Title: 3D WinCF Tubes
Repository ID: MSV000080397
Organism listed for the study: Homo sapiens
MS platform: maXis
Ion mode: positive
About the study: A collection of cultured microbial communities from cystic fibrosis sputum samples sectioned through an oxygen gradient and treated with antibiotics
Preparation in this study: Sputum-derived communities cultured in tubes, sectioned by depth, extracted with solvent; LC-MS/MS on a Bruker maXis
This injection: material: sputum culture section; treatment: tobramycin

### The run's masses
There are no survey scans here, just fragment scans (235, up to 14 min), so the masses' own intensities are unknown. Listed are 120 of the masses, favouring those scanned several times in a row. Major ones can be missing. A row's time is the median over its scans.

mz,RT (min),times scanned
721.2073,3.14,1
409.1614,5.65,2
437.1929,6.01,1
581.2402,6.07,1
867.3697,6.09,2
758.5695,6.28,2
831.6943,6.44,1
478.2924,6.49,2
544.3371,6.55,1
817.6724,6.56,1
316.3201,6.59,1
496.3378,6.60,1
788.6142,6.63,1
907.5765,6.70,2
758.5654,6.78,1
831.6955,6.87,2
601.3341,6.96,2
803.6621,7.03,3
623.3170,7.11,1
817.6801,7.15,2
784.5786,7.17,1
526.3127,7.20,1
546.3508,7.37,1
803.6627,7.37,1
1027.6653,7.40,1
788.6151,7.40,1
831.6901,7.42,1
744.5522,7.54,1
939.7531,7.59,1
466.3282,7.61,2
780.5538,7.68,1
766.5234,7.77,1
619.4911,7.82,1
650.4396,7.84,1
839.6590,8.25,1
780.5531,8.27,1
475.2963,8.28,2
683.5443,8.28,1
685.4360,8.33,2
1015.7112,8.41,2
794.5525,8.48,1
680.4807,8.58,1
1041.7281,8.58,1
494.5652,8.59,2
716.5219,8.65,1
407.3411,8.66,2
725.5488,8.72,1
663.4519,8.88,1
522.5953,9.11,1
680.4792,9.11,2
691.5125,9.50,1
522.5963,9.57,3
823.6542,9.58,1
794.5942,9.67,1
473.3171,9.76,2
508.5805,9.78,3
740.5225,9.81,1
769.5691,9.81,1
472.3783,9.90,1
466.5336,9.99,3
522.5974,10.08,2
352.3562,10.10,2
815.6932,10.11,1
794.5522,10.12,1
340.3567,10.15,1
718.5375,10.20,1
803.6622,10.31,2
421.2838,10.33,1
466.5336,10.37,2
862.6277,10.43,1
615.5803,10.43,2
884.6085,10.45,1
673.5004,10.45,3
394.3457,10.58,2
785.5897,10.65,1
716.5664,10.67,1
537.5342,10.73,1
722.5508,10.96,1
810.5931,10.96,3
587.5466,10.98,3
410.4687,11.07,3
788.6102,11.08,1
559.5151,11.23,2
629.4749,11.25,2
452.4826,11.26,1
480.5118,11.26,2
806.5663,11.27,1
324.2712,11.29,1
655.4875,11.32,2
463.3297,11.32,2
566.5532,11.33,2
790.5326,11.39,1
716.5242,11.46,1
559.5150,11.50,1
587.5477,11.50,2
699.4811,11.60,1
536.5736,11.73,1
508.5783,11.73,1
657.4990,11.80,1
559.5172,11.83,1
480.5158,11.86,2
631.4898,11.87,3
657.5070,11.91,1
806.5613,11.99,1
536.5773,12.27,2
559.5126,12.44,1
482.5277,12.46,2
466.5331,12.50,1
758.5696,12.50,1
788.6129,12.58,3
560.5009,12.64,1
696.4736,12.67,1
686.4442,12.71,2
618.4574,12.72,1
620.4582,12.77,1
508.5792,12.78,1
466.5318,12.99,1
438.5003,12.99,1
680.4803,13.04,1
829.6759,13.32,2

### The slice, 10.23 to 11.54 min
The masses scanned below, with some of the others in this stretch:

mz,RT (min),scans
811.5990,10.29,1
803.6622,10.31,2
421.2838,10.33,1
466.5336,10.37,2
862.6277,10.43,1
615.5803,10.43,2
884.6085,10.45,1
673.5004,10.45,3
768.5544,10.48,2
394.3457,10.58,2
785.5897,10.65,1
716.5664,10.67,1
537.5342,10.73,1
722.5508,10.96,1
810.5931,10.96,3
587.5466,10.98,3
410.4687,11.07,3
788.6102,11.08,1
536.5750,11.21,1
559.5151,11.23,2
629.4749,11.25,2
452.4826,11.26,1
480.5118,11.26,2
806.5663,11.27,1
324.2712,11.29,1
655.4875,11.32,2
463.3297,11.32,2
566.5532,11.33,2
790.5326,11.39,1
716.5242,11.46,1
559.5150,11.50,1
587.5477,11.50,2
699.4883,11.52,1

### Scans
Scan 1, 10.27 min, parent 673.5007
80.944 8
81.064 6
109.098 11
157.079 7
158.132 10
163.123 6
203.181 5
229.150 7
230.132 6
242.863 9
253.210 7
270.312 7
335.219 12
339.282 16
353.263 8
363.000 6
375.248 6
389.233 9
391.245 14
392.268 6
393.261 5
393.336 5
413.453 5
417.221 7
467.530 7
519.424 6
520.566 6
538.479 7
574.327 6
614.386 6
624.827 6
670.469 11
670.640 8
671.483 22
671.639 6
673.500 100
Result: Tentative composition C39H70NaO7+. This ion alone may not settle the call.

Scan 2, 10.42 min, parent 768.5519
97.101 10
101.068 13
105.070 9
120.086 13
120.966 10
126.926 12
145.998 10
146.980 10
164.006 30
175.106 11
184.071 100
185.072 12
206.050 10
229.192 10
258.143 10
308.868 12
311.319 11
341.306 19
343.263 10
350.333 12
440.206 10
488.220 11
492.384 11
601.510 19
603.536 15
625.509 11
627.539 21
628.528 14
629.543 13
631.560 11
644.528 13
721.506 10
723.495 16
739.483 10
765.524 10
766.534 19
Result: Tentative composition C43H79NO8P+.
Annotated peaks: 97.101 = C7H13+; 105.070 = C8H9+; 343.263 = C23H35O2+; 603.536 = C39H71O4+; 628.528 = C40H70NO4+; 723.495 = C41H72O8P+

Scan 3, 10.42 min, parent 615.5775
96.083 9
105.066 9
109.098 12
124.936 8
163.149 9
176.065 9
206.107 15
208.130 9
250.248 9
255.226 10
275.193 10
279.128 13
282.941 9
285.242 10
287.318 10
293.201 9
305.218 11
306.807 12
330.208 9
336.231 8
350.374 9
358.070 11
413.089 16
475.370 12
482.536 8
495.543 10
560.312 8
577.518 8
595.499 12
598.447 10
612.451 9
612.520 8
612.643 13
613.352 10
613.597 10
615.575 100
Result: Tentative composition C38H76N2NaO2+. This ion alone may not settle the call.

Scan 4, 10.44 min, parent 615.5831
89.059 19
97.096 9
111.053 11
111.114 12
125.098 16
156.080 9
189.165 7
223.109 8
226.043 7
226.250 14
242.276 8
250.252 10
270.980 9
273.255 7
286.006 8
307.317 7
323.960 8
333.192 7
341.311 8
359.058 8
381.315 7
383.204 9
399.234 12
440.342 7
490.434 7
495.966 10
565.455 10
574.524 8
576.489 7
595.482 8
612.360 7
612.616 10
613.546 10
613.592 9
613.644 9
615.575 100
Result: Tentative composition C38H76N2NaO2+. This ion alone may not settle the call.

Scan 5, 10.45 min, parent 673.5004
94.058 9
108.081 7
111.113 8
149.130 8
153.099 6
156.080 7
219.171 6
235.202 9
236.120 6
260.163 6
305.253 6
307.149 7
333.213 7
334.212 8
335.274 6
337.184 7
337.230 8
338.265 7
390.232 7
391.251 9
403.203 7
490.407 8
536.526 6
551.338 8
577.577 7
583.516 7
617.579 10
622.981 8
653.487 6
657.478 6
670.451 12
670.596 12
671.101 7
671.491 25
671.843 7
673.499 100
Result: Tentative composition C39H70NaO7+. This ion alone may not settle the call.

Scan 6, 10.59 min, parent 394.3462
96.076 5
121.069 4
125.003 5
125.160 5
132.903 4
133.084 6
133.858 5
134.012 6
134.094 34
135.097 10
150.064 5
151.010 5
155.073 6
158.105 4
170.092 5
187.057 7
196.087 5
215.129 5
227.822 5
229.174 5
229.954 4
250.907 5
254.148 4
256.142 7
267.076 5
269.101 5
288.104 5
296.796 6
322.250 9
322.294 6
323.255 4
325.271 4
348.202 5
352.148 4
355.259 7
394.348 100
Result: Tentative composition C28H44N+.

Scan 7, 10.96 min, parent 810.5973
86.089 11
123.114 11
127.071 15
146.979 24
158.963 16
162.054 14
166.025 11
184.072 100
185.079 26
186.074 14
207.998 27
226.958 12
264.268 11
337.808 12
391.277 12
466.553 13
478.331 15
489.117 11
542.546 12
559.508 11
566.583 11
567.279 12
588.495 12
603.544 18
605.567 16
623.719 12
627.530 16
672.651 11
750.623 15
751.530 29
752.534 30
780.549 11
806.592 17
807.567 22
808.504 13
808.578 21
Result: Likely the lipid PC 38:4 (C46H84NO8P, [M+H]+).
Annotated peaks: 162.054 = C9H8NO2+; 166.025 = C4H9NO4P+; 185.079 = C9H13O4+; 207.998 = C5H7NO6P+; 264.268 = C18H34N+; 478.331 = C24H49NO6P+; 542.546 = C34H72NO3+; 559.508 = C37H67O3+; 566.583 = C37H76NO2+; 588.495 = C37H66NO4+; 605.567 = C43H73O+; 627.530 = C41H71O4+; 751.530 = C43H76O8P+; 780.549 = C44H79NO8P+

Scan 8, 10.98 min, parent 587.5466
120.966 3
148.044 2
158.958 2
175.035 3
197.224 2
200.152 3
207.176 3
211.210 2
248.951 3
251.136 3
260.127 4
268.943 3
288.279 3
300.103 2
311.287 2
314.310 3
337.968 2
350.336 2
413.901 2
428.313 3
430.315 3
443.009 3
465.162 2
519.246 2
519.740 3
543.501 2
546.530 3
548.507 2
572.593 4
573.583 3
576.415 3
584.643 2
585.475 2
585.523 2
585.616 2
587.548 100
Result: Composition C36H72N2NaO2+; not identified further. This ion alone may not settle the call.

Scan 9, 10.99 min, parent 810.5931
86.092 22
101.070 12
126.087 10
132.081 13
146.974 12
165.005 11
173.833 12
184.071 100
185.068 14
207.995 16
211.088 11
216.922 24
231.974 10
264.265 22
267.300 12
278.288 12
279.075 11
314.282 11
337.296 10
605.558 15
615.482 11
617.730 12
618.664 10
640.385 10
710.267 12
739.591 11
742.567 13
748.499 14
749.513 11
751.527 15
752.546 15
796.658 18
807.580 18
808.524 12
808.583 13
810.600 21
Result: Composition C46H85NO8P+; not identified further. This scan alone may not settle the call.

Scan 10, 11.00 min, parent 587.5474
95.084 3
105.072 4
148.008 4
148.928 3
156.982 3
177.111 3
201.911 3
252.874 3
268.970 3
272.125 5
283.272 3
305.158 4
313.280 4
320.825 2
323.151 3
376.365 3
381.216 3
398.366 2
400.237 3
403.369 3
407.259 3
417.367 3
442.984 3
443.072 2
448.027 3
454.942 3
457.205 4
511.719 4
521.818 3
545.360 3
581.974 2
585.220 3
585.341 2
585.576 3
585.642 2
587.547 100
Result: Composition C36H72N2NaO2+; not identified further. This ion alone may not settle the call.

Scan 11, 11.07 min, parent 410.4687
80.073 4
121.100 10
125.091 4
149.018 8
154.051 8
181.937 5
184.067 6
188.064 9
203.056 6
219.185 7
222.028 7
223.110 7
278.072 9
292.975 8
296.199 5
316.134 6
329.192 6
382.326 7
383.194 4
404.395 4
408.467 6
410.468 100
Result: Tentative composition C28H60N+. This scan alone may not settle the call.

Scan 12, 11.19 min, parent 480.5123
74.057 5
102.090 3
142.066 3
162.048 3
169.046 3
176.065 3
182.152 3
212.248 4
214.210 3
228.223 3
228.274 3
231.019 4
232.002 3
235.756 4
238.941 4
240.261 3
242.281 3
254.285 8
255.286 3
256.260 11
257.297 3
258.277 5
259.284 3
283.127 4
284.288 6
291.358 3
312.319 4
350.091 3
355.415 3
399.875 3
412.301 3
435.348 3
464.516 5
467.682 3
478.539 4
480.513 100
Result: Tentative composition C32H66NO+. This scan alone may not settle the call.

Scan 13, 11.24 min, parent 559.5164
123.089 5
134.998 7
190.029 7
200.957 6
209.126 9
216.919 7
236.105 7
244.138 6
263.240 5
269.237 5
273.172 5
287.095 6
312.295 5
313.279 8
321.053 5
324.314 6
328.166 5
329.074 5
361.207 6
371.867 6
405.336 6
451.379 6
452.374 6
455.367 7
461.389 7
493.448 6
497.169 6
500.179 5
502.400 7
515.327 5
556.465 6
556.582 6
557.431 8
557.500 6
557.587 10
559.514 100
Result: Tentative composition C34H68N2NaO2+. This ion alone may not settle the call.

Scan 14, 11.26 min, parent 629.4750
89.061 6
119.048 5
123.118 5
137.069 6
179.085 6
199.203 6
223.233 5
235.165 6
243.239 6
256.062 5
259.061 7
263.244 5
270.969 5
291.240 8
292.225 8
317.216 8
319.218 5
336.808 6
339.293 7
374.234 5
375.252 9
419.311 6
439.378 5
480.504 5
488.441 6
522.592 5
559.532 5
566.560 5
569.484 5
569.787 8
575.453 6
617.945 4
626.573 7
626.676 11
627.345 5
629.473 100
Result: Tentative composition C37H66NaO6+. This ion alone may not settle the call.

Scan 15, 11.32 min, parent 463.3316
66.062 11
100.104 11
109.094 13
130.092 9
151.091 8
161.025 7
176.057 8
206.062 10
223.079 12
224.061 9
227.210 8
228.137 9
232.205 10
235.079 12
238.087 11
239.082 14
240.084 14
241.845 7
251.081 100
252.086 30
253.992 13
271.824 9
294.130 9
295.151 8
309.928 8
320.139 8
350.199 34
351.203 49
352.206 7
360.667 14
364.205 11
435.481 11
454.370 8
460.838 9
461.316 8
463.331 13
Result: Tentative composition C30H43N2O2+.
Annotated peaks: 227.210 = C13H27N2O+; 228.137 = C15H18NO+; 232.205 = C16H26N+; 238.087 = C15H12NO2+; 239.082 = C14H11N2O2+; 251.081 = C15H11N2O2+; 351.203 = C22H27N2O2+; 463.331 = precursor
Chance of each structure for C30H42N2O2 [M+H]+: 1,4-bis(octylamino)anthracene-9,10-dione, CCCCCCCCNc1ccc(NCCCCCCCC)c2c1C(=O)c1ccccc1C2=O: 0.04; 1-(2-ethylhexylamino)-4-(octylamino)anthracene-9,10-dione, CCCCCCCCNc1ccc(NCC(CC)CCCC)c2c1C(=O)c1ccccc1C2=O: 0.04; 1,4-bis(2-ethylhexylamino)anthracene-9,10-dione, CCCCC(CC)CNc1ccc(NCC(CC)CCCC)c2c1C(=O)c1ccccc1C2=O: 0.03; not listed: 0.89

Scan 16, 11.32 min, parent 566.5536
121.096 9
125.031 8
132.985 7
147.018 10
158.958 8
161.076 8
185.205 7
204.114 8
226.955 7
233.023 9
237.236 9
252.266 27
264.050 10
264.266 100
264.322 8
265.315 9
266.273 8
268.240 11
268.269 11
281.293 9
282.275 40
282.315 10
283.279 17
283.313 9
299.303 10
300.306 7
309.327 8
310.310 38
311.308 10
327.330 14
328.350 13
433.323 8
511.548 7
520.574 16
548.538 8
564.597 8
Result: Likely the lipid Cer 36:1;O2 (C36H71NO3, [M+H]+).
Annotated peaks: 252.266 = C17H34N+; 264.266 = C18H34N+; 282.315 = C19H40N+; 310.310 = C20H40NO+; 548.538 = C36H70NO2+

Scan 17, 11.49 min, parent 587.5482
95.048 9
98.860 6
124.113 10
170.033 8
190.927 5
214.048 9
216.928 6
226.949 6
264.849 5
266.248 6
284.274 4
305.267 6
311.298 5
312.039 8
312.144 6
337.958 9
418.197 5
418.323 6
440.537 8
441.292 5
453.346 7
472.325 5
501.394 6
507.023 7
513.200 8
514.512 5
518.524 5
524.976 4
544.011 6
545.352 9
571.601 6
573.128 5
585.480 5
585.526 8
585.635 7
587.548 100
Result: Tentative composition C36H72N2NaO2+. This ion alone may not settle the call.

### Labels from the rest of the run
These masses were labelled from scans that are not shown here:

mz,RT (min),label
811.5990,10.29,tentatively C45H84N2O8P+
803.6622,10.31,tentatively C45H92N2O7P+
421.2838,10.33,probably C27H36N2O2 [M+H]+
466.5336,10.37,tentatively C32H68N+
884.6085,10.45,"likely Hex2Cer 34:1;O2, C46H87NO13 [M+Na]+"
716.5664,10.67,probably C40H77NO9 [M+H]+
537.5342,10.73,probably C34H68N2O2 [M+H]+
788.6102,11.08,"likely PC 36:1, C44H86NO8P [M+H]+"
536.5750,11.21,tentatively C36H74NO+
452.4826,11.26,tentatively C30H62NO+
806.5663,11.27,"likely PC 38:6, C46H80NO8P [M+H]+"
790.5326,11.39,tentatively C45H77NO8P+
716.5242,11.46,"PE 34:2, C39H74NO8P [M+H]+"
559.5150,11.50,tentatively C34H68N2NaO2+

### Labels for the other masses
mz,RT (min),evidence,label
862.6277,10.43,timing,probably [M+H]+ of the molecule that gives 884.6085 (likely Hex2Cer 34:1;O2)
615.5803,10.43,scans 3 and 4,tentatively C38H76N2NaO2+
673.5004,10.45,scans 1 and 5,tentatively C39H70NaO7+
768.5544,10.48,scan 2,tentatively C43H79NO8P+
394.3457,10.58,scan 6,tentatively C28H44N+
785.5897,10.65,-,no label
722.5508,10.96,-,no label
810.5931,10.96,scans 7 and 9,"likely PC 38:4, C46H84NO8P [M+H]+"
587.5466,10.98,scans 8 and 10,probably C36H72N2NaO2+
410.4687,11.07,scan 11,tentatively C28H60N+
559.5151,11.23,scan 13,tentatively C34H68N2NaO2+
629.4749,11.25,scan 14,tentatively C37H66NaO6+
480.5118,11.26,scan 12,tentatively C32H66NO+
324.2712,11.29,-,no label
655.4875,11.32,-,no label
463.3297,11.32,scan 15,tentatively C30H43N2O2+
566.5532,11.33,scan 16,"likely Cer 36:1;O2, C36H71NO3 [M+H]+"
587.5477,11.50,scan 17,tentatively C36H72N2NaO2+
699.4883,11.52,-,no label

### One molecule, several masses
- At 10.45 min, 2 masses probably come from one molecule, likely Hex2Cer 34:1;O2 (C46H87NO13): 884.6085 [M+Na]+ and 862.6277 [M+H]+.